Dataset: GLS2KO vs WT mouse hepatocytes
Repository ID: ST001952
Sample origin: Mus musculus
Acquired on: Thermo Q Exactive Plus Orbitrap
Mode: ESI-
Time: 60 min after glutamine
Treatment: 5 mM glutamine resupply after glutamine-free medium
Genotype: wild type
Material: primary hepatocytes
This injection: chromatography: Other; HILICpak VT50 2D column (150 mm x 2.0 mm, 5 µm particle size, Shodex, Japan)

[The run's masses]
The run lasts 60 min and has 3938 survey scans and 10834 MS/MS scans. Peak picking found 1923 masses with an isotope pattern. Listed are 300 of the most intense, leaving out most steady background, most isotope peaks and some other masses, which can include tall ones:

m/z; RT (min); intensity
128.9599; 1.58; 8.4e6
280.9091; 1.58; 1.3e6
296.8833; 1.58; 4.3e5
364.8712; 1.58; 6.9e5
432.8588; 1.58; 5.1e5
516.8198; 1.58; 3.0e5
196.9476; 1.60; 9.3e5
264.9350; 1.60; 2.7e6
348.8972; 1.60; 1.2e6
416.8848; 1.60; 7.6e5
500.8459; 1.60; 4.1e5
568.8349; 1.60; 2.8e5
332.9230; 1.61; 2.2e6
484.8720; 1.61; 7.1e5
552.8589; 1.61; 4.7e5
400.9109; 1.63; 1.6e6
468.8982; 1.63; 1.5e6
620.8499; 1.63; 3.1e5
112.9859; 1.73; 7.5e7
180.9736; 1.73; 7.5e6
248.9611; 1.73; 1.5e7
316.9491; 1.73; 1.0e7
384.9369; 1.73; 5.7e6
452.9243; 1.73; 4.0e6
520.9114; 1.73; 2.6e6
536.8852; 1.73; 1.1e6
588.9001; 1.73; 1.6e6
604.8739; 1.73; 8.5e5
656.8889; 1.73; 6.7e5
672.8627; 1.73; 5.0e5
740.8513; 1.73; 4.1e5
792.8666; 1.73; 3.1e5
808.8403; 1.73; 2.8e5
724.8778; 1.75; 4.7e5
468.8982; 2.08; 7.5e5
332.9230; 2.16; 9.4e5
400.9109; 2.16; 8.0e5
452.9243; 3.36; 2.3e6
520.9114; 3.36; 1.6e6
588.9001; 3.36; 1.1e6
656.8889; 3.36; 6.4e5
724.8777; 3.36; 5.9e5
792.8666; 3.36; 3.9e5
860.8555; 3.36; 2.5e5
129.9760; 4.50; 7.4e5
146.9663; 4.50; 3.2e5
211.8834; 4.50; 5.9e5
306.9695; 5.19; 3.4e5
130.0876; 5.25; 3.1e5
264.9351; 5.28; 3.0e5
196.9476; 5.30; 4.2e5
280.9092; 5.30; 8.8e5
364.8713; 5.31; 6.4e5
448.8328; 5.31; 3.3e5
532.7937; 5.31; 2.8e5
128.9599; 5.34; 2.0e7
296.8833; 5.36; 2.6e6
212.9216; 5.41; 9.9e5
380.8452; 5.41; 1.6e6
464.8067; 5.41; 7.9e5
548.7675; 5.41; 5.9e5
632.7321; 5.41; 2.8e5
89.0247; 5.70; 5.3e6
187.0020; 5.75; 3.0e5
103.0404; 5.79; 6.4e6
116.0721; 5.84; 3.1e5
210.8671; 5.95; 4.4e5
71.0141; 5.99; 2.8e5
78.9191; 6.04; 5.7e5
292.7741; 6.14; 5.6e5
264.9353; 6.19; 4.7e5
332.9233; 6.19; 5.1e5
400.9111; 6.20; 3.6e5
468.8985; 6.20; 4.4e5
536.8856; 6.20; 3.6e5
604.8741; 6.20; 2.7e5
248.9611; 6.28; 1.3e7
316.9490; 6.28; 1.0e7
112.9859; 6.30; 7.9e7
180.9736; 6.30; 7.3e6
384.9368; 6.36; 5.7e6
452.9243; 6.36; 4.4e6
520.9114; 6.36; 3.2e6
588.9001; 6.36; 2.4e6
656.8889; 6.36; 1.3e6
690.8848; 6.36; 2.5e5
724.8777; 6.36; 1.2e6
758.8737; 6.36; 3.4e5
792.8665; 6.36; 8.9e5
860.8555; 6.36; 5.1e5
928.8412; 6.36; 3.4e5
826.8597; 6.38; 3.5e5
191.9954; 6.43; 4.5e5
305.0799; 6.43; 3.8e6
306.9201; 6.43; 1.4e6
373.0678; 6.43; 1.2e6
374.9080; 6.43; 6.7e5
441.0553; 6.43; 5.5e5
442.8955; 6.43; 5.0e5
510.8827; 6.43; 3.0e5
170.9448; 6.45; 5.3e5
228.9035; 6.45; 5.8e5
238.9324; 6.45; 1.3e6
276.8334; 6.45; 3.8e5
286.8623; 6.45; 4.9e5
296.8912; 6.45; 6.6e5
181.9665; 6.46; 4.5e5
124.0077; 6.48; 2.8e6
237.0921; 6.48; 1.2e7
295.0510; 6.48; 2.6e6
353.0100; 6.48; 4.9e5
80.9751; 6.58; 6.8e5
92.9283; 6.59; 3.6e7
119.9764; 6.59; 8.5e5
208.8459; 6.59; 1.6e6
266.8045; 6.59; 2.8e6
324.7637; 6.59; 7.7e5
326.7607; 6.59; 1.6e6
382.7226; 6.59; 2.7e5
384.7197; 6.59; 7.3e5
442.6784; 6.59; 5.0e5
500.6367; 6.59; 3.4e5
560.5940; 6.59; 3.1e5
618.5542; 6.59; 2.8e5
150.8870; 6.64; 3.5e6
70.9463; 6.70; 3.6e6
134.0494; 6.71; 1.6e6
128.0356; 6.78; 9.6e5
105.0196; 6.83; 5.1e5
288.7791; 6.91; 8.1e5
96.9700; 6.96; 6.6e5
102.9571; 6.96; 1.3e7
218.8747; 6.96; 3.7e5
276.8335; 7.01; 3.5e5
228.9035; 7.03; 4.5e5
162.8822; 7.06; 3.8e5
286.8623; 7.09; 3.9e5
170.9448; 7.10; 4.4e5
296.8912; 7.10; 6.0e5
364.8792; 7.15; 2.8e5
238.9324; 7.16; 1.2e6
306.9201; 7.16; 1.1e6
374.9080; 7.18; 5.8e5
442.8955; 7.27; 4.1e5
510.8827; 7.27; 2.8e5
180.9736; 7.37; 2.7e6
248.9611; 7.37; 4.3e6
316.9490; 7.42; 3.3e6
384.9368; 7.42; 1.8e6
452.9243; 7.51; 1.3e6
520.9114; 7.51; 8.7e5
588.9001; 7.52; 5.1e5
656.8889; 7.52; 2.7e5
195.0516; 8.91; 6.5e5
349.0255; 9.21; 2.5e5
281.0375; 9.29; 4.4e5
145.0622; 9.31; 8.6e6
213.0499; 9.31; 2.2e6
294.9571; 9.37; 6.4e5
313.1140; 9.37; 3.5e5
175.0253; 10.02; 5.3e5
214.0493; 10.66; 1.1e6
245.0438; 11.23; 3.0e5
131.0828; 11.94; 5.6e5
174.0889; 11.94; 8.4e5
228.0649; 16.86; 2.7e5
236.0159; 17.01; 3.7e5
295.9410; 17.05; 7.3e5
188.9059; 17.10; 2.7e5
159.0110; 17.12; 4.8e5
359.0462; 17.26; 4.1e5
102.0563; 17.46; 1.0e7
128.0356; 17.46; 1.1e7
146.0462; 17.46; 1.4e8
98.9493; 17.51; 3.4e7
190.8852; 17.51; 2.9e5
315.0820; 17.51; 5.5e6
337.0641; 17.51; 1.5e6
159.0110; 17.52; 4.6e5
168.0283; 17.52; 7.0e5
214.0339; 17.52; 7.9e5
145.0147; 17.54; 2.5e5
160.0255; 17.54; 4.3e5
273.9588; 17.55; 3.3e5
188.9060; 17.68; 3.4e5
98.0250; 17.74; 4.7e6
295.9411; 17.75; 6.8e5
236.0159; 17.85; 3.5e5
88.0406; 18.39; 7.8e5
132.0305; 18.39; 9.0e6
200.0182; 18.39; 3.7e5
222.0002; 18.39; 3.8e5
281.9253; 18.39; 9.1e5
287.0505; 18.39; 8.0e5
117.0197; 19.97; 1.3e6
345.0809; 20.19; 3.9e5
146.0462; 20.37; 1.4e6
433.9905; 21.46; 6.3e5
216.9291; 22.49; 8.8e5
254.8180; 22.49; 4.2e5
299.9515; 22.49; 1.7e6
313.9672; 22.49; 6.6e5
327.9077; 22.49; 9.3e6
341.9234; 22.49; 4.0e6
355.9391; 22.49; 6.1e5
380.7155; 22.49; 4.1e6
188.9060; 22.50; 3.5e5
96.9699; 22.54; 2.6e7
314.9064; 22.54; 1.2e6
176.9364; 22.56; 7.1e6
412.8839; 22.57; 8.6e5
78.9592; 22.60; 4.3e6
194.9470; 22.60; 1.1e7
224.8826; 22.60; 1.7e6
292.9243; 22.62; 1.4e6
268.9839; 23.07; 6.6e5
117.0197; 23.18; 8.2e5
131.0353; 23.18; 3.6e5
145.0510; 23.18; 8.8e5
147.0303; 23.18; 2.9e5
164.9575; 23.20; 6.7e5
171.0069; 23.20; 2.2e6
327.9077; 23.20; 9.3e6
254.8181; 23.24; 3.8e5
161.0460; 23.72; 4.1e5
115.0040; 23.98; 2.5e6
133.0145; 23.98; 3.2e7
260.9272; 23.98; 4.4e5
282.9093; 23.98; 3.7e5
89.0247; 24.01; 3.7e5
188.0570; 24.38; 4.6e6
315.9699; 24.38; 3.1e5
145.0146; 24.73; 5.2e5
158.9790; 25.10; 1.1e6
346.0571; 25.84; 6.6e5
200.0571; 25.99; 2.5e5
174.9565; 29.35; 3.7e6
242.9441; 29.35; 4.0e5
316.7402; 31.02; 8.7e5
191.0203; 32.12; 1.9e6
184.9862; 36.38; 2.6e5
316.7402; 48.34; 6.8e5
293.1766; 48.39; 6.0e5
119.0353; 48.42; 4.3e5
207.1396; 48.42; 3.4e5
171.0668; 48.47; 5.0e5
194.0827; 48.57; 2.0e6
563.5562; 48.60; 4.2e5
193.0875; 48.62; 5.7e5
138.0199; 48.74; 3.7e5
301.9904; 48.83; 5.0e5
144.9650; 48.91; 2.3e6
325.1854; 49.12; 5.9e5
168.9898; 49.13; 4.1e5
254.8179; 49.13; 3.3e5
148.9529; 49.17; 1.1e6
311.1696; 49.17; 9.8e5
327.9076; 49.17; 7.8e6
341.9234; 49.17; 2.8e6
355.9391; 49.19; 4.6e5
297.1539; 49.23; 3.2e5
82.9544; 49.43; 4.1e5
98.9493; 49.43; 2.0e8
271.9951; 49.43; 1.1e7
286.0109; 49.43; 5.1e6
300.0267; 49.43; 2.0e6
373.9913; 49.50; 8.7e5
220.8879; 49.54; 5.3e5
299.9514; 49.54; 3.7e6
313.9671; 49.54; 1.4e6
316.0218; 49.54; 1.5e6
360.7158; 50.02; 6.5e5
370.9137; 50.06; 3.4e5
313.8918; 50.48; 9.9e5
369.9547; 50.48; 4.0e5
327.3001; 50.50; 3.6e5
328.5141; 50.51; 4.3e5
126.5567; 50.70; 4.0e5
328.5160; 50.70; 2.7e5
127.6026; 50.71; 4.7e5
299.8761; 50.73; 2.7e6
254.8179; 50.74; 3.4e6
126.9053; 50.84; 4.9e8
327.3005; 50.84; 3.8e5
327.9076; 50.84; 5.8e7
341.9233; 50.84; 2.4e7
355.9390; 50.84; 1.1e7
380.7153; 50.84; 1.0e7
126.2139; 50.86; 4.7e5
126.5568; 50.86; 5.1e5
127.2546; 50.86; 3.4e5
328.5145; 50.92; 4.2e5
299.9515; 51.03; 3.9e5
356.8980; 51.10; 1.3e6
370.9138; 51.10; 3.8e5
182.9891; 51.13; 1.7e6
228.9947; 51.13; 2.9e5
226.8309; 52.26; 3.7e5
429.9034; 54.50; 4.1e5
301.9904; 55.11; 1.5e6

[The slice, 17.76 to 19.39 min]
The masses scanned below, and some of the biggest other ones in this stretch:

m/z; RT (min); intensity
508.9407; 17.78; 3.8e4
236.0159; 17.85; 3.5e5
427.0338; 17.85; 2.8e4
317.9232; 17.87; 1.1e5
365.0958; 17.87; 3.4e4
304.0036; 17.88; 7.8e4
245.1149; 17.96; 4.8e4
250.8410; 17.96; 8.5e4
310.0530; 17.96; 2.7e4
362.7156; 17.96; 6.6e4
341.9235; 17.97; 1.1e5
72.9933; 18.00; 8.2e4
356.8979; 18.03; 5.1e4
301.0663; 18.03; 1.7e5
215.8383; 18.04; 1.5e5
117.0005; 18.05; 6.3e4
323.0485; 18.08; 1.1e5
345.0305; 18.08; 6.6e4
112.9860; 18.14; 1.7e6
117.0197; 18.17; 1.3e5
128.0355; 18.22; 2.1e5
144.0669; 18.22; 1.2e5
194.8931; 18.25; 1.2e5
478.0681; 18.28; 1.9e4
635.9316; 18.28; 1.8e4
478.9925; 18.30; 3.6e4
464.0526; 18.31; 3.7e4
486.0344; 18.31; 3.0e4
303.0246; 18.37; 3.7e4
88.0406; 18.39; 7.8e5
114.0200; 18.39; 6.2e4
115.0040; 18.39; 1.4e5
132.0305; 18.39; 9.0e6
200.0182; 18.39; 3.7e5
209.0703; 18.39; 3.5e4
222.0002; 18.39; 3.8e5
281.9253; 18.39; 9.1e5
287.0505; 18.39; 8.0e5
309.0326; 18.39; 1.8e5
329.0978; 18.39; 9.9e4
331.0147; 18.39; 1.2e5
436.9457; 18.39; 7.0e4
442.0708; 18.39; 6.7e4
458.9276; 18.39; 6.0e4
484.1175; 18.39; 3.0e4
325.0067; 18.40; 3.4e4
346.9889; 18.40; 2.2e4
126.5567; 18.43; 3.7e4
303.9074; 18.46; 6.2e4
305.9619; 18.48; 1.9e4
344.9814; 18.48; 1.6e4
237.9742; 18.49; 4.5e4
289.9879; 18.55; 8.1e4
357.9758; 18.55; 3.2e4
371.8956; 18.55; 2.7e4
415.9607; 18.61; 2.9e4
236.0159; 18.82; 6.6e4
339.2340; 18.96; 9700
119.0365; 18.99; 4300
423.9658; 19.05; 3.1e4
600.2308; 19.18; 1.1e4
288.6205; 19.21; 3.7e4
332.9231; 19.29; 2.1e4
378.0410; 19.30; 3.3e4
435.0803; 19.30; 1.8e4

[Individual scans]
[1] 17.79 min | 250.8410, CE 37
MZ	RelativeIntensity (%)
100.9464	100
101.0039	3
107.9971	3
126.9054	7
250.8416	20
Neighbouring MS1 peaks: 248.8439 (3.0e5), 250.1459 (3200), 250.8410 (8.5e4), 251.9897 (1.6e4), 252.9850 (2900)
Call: Likely inorganic or metal-containing ion. Estimated probability 0.65.

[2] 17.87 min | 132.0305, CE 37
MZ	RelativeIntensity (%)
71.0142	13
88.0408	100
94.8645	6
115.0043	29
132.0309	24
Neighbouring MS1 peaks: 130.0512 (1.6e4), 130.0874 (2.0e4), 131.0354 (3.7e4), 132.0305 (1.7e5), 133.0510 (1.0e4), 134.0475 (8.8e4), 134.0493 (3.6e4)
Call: [M-H]- of C4H7NO4, probably Aspartic acid, NC(CC(=O)O)C(=O)O. Estimated probability 0.87. Likely class: Carboxylic acids and derivatives.
Assigned peaks: 71.0142 C3H3O2- (CH3NO2 lost); 88.0408 C3H6NO2- (CO2 lost); 115.0043 C4H3O4- (NH3 lost); 132.0309 C4H6NO4- (precursor)
Possible structures for C4H7NO4 [M-H]- (probability): Aspartic acid, NC(CC(=O)O)C(=O)O: 0.87; something else: 0.13

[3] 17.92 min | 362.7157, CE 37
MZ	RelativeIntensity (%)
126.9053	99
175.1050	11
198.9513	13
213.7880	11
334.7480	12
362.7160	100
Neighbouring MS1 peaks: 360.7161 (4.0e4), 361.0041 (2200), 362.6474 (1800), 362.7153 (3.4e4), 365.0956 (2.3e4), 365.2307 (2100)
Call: Likely inorganic or metal-containing ion. Estimated probability 0.65.

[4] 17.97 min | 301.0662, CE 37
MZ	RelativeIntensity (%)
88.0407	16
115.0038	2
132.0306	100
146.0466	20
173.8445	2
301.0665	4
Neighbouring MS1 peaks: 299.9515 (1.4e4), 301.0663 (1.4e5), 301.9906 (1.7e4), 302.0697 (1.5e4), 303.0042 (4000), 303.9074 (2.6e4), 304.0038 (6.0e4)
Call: Formula: undetermined. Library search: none.

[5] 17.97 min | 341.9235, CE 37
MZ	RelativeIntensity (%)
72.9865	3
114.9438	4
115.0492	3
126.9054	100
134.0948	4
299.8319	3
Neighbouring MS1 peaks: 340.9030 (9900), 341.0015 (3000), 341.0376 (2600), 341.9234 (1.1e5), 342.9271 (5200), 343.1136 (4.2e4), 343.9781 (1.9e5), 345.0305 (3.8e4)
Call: Likely inorganic or metal-containing ion. Estimated probability 0.65.

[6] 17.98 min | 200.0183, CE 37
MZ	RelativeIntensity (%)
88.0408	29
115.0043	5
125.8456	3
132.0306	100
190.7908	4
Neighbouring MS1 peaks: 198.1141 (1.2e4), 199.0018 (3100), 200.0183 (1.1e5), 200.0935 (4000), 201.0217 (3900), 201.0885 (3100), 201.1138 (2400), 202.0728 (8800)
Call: Elutes with scan 2, and together they fit one molecule, C4H7NO4, as [M-H]- there and [M-H+HCOONa]- here. That would make the ion C5H7NNaO6-.
Assigned peaks: 88.0408 C3H6NO2-; 115.0043 C4H3O4- (CH4NNaO2 lost); 132.0306 C4H6NO4- (CHNaO2 lost)

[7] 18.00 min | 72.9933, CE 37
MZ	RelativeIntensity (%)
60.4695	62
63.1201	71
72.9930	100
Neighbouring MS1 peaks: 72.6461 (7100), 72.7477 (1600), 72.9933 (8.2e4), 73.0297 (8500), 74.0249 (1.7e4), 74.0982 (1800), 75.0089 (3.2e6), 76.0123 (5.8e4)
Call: Tentative composition C2HO3-. May be an in-source fragment. Much of the strong signal is not assigned to this ion.

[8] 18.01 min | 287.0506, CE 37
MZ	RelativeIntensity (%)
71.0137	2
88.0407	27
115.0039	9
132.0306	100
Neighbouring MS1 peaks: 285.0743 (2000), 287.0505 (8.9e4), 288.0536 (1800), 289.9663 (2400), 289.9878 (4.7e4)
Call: Elutes with scan 2, and the two masses fit one molecule, C4H7NO4, as [M-H]- there and [2M+Na-2H]- here. From this scan alone: Formula: undetermined. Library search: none.

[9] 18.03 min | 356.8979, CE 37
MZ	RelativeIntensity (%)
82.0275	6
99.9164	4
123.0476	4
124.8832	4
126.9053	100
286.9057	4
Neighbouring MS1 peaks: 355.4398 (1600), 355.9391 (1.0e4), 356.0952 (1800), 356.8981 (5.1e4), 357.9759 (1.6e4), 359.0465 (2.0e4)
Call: Likely inorganic or metal-containing ion. Estimated probability 0.65.

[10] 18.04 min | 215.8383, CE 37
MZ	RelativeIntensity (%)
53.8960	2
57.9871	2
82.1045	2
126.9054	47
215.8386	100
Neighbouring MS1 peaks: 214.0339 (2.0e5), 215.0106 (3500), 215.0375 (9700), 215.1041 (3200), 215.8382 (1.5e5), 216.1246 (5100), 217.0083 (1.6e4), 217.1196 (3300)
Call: Likely inorganic or metal-containing ion. Estimated probability 0.65.

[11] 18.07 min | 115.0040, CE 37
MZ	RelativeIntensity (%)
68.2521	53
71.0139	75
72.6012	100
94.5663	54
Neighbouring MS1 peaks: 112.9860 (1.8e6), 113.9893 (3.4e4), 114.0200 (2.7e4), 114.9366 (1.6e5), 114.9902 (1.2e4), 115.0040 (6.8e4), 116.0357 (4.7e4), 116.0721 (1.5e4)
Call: The ion is C4H3O4-. This scan alone may not settle the call. The spectrum may be mixed.

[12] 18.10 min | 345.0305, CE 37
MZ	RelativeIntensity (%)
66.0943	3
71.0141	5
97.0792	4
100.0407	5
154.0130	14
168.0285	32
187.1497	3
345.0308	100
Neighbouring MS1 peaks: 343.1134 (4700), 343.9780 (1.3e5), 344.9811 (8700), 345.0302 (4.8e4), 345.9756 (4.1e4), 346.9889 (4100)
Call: Formula: undetermined. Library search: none.

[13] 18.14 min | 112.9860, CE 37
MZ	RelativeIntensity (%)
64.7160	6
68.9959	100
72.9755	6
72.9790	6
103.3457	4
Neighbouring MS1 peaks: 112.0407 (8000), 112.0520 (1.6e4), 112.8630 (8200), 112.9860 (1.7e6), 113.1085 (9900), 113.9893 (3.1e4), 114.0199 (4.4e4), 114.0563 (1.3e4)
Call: The ion is C2F3O2-. Estimated probability 0.97. Likely class: Carboxylic acids and derivatives. May be an in-source fragment.
Assigned peaks: 68.9959 CF3- (CO2 lost)

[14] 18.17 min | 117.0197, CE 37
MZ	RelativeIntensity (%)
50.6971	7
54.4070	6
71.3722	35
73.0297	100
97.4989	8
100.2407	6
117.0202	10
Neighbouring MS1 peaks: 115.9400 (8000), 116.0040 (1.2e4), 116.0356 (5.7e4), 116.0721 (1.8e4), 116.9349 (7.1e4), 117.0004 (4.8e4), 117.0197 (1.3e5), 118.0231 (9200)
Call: The ion is C4H5O4-. This scan alone may not settle the call. Estimated probability 0.98. The spectrum may be mixed.
Assigned peaks: 73.0297 C3H5O2- (CO2 lost); 117.0202 C4H5O4- (precursor)

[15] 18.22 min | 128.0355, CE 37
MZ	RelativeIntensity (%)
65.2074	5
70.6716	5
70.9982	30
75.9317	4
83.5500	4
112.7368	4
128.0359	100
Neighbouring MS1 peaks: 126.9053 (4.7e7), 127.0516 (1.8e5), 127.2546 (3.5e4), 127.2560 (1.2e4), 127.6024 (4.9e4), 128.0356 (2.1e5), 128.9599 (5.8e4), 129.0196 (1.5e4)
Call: Tentative composition C5H6NO3-. This ion alone may not settle the call.

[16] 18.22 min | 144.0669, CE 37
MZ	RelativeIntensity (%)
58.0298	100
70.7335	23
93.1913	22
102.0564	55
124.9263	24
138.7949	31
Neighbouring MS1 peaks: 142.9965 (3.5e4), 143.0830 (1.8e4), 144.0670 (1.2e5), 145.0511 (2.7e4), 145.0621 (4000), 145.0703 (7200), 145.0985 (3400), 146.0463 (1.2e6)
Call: Ion C6H10NO3-, likely [M-H]- of C6H11NO3; structure open. Estimated probability 0.96.
Assigned peaks: 58.0298 C2H4NO- (C4H6O2 lost); 102.0564 C4H8NO2- (C2H2O lost)
Possible structures for C6H11NO3 [M-H]- (probability): 4-acetamidobutanoate, CC(=O)NCCCC(=O)O: 0.43; 2-acetamidobutanoic acid, CCC(NC(C)=O)C(=O)O: 0.23; something else: 0.34

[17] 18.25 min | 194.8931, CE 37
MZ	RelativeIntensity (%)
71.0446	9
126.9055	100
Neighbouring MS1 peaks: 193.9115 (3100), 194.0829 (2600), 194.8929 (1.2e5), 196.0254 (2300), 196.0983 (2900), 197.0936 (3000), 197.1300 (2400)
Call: Likely inorganic or metal-containing ion. Estimated probability 0.65.

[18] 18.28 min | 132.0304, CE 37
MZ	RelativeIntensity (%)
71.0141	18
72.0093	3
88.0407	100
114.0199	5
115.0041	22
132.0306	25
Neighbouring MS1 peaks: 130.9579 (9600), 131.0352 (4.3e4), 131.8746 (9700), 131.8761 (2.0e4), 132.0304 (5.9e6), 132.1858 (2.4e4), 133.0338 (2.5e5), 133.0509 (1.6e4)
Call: The ion is C4H6NO4-. This scan alone may not settle the call. Estimated probability 0.93.
Assigned peaks: 71.0141 C3H3O2- (CH3NO2 lost); 88.0407 C3H6NO2- (CO2 lost); 114.0199 C4H4NO3- (H2O lost); 115.0041 C4H3O4- (NH3 lost); 132.0306 C4H6NO4- (precursor)

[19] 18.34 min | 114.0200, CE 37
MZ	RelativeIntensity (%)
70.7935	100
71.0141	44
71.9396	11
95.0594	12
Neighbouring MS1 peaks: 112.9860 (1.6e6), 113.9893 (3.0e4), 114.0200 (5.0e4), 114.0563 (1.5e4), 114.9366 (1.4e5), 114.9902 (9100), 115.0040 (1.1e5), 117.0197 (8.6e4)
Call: Ion C4H4NO3-, likely [M-H]- of C4H5NO3; structure open. Much of the strong signal is not assigned to this ion.

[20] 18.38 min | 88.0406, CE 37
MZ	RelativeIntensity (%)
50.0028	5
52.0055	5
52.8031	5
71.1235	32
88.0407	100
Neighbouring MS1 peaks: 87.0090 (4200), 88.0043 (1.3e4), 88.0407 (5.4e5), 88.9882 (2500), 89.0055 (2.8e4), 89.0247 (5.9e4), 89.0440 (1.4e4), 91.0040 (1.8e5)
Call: This mass peaks at the same time as that of scan 2, which has this ion among its fragments, so it may be a piece formed before the scan. Going by this scan only: The ion is C3H6NO2-. May be an in-source fragment.

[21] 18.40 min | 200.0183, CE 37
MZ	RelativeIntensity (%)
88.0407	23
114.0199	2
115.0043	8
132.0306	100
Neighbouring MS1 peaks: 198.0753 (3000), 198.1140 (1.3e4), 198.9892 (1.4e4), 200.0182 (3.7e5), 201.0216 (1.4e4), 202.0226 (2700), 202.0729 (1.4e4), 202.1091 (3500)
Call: This mass peaks at the same time as that of scan 2, and together they fit one molecule, C4H7NO4, as [M-H]- there and [M-H+HCOONa]- here. The ion is then C5H7NNaO6-.
Assigned peaks: 88.0407 C3H6NO2-; 115.0043 C4H3O4- (CH4NNaO2 lost); 132.0306 C4H6NO4- (CHNaO2 lost)

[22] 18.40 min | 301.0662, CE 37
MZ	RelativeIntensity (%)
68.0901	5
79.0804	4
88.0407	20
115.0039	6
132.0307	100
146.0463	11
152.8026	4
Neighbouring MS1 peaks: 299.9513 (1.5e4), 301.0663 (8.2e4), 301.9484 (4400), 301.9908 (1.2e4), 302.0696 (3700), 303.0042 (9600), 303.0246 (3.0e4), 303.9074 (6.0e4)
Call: Formula: undetermined. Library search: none.

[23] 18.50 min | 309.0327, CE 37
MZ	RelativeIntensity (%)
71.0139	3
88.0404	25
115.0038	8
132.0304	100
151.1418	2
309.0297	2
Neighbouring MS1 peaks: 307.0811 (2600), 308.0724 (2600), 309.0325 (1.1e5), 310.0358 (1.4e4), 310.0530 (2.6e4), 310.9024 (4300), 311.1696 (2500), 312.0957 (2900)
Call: Tentative formulas, best first: C13H7F2N2O5- 0.27. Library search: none.

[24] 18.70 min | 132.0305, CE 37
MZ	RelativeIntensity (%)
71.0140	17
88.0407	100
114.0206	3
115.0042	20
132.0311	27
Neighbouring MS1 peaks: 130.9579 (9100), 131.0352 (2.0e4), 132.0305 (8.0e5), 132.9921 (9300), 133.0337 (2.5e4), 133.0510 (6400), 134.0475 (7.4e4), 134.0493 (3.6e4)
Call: [M-H]- of C4H7NO4, probably Aspartic acid, NC(CC(=O)O)C(=O)O. Estimated probability 0.87. Likely class: Carboxylic acids and derivatives.
Assigned peaks: 71.0140 C3H3O2- (CH3NO2 lost); 88.0407 C3H6NO2- (CO2 lost); 115.0042 C4H3O4- (NH3 lost); 132.0311 C4H6NO4- (precursor)
Possible structures for C4H7NO4 [M-H]- (probability): Aspartic acid, NC(CC(=O)O)C(=O)O: 0.87; something else: 0.13

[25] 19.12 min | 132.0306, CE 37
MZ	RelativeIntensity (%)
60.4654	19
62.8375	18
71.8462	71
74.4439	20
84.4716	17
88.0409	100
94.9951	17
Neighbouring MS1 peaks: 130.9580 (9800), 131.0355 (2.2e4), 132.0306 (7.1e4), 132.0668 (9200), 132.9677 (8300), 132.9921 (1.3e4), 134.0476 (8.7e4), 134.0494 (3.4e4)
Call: The ion is C4H6NO4-. This scan alone may not settle the call. Much of the strong signal is not assigned to this ion.

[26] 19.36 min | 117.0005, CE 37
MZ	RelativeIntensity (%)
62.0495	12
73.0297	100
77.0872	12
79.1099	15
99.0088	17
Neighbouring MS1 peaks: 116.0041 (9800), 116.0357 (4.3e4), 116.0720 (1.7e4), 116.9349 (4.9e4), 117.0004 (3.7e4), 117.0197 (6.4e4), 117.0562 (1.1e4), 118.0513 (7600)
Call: Formula: undetermined. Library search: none. The spectrum may be mixed.

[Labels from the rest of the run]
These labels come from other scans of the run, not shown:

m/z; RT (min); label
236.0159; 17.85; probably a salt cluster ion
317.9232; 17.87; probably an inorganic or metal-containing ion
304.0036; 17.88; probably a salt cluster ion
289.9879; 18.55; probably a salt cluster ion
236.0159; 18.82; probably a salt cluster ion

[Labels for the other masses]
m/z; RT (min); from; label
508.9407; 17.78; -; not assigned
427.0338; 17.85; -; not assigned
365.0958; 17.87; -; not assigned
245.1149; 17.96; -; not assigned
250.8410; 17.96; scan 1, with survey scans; probably an isotope peak of 248.8439
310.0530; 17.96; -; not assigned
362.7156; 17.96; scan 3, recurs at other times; probably an inorganic or metal-containing ion (perhaps background, or a peak's tail)
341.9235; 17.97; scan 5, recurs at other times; probably an inorganic or metal-containing ion (perhaps background, or a peak's tail)
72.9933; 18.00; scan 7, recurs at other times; tentatively C2HO3- (the spectrum may be mixed) (perhaps background, or a peak's tail)
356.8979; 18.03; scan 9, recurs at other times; probably an inorganic or metal-containing ion (perhaps background, or a peak's tail)
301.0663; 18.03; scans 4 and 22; not assigned
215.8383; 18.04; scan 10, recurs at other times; probably an inorganic or metal-containing ion (perhaps background, or a peak's tail)
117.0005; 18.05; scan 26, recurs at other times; not assigned (perhaps background, or a peak's tail)
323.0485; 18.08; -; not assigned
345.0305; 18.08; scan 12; not assigned
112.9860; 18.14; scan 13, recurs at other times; C2F3O2- (perhaps background, or a peak's tail)
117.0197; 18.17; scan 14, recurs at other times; probably C4H5O4- (the spectrum may be mixed) (perhaps background, or a peak's tail)
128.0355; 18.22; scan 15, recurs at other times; tentatively C5H6NO3- (perhaps background, or a peak's tail)
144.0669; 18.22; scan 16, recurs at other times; probably C6H11NO3 [M-H]- (perhaps background, or a peak's tail)
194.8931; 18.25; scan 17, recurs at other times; probably an inorganic or metal-containing ion (perhaps background, or a peak's tail)
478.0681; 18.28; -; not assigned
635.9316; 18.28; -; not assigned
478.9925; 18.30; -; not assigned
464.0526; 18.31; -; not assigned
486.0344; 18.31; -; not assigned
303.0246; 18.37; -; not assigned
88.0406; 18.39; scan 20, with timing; C3H6NO2-, probably an in-source fragment of the molecule that gives 132.0305 (likely Aspartic acid)
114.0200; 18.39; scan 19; probably C4H5NO3 [M-H]- (the spectrum may be mixed)
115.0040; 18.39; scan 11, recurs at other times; probably C4H3O4- (the spectrum may be mixed) (perhaps background, or a peak's tail)
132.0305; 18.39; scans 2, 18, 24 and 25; likely Aspartic acid, C4H7NO4 [M-H]-
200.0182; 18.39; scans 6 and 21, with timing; probably [M-H+HCOONa]- of the molecule that gives 132.0305 (likely Aspartic acid)
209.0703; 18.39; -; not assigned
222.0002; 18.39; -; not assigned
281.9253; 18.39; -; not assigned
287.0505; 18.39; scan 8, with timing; probably [2M+Na-2H]- of the molecule that gives 132.0305 (likely Aspartic acid)
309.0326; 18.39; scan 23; not assigned
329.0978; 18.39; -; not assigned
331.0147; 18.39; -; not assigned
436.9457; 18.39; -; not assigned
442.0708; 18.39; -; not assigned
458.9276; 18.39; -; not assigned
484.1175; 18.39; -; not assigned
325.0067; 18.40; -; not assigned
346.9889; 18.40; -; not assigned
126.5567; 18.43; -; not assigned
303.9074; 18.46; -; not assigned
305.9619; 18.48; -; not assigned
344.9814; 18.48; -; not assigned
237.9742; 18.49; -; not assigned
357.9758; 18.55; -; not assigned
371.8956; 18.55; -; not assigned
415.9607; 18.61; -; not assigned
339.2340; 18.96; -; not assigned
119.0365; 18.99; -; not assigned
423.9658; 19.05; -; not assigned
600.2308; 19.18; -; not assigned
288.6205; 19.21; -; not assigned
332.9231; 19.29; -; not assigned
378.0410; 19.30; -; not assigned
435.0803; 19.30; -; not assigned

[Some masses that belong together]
- At 18.39 min, 4 masses probably come from one molecule, likely Aspartic acid (C4H7NO4): 132.0305 [M-H]-, 200.0182 [M-H+HCOONa]-, 287.0505 [2M+Na-2H]- and 88.0406 fragment.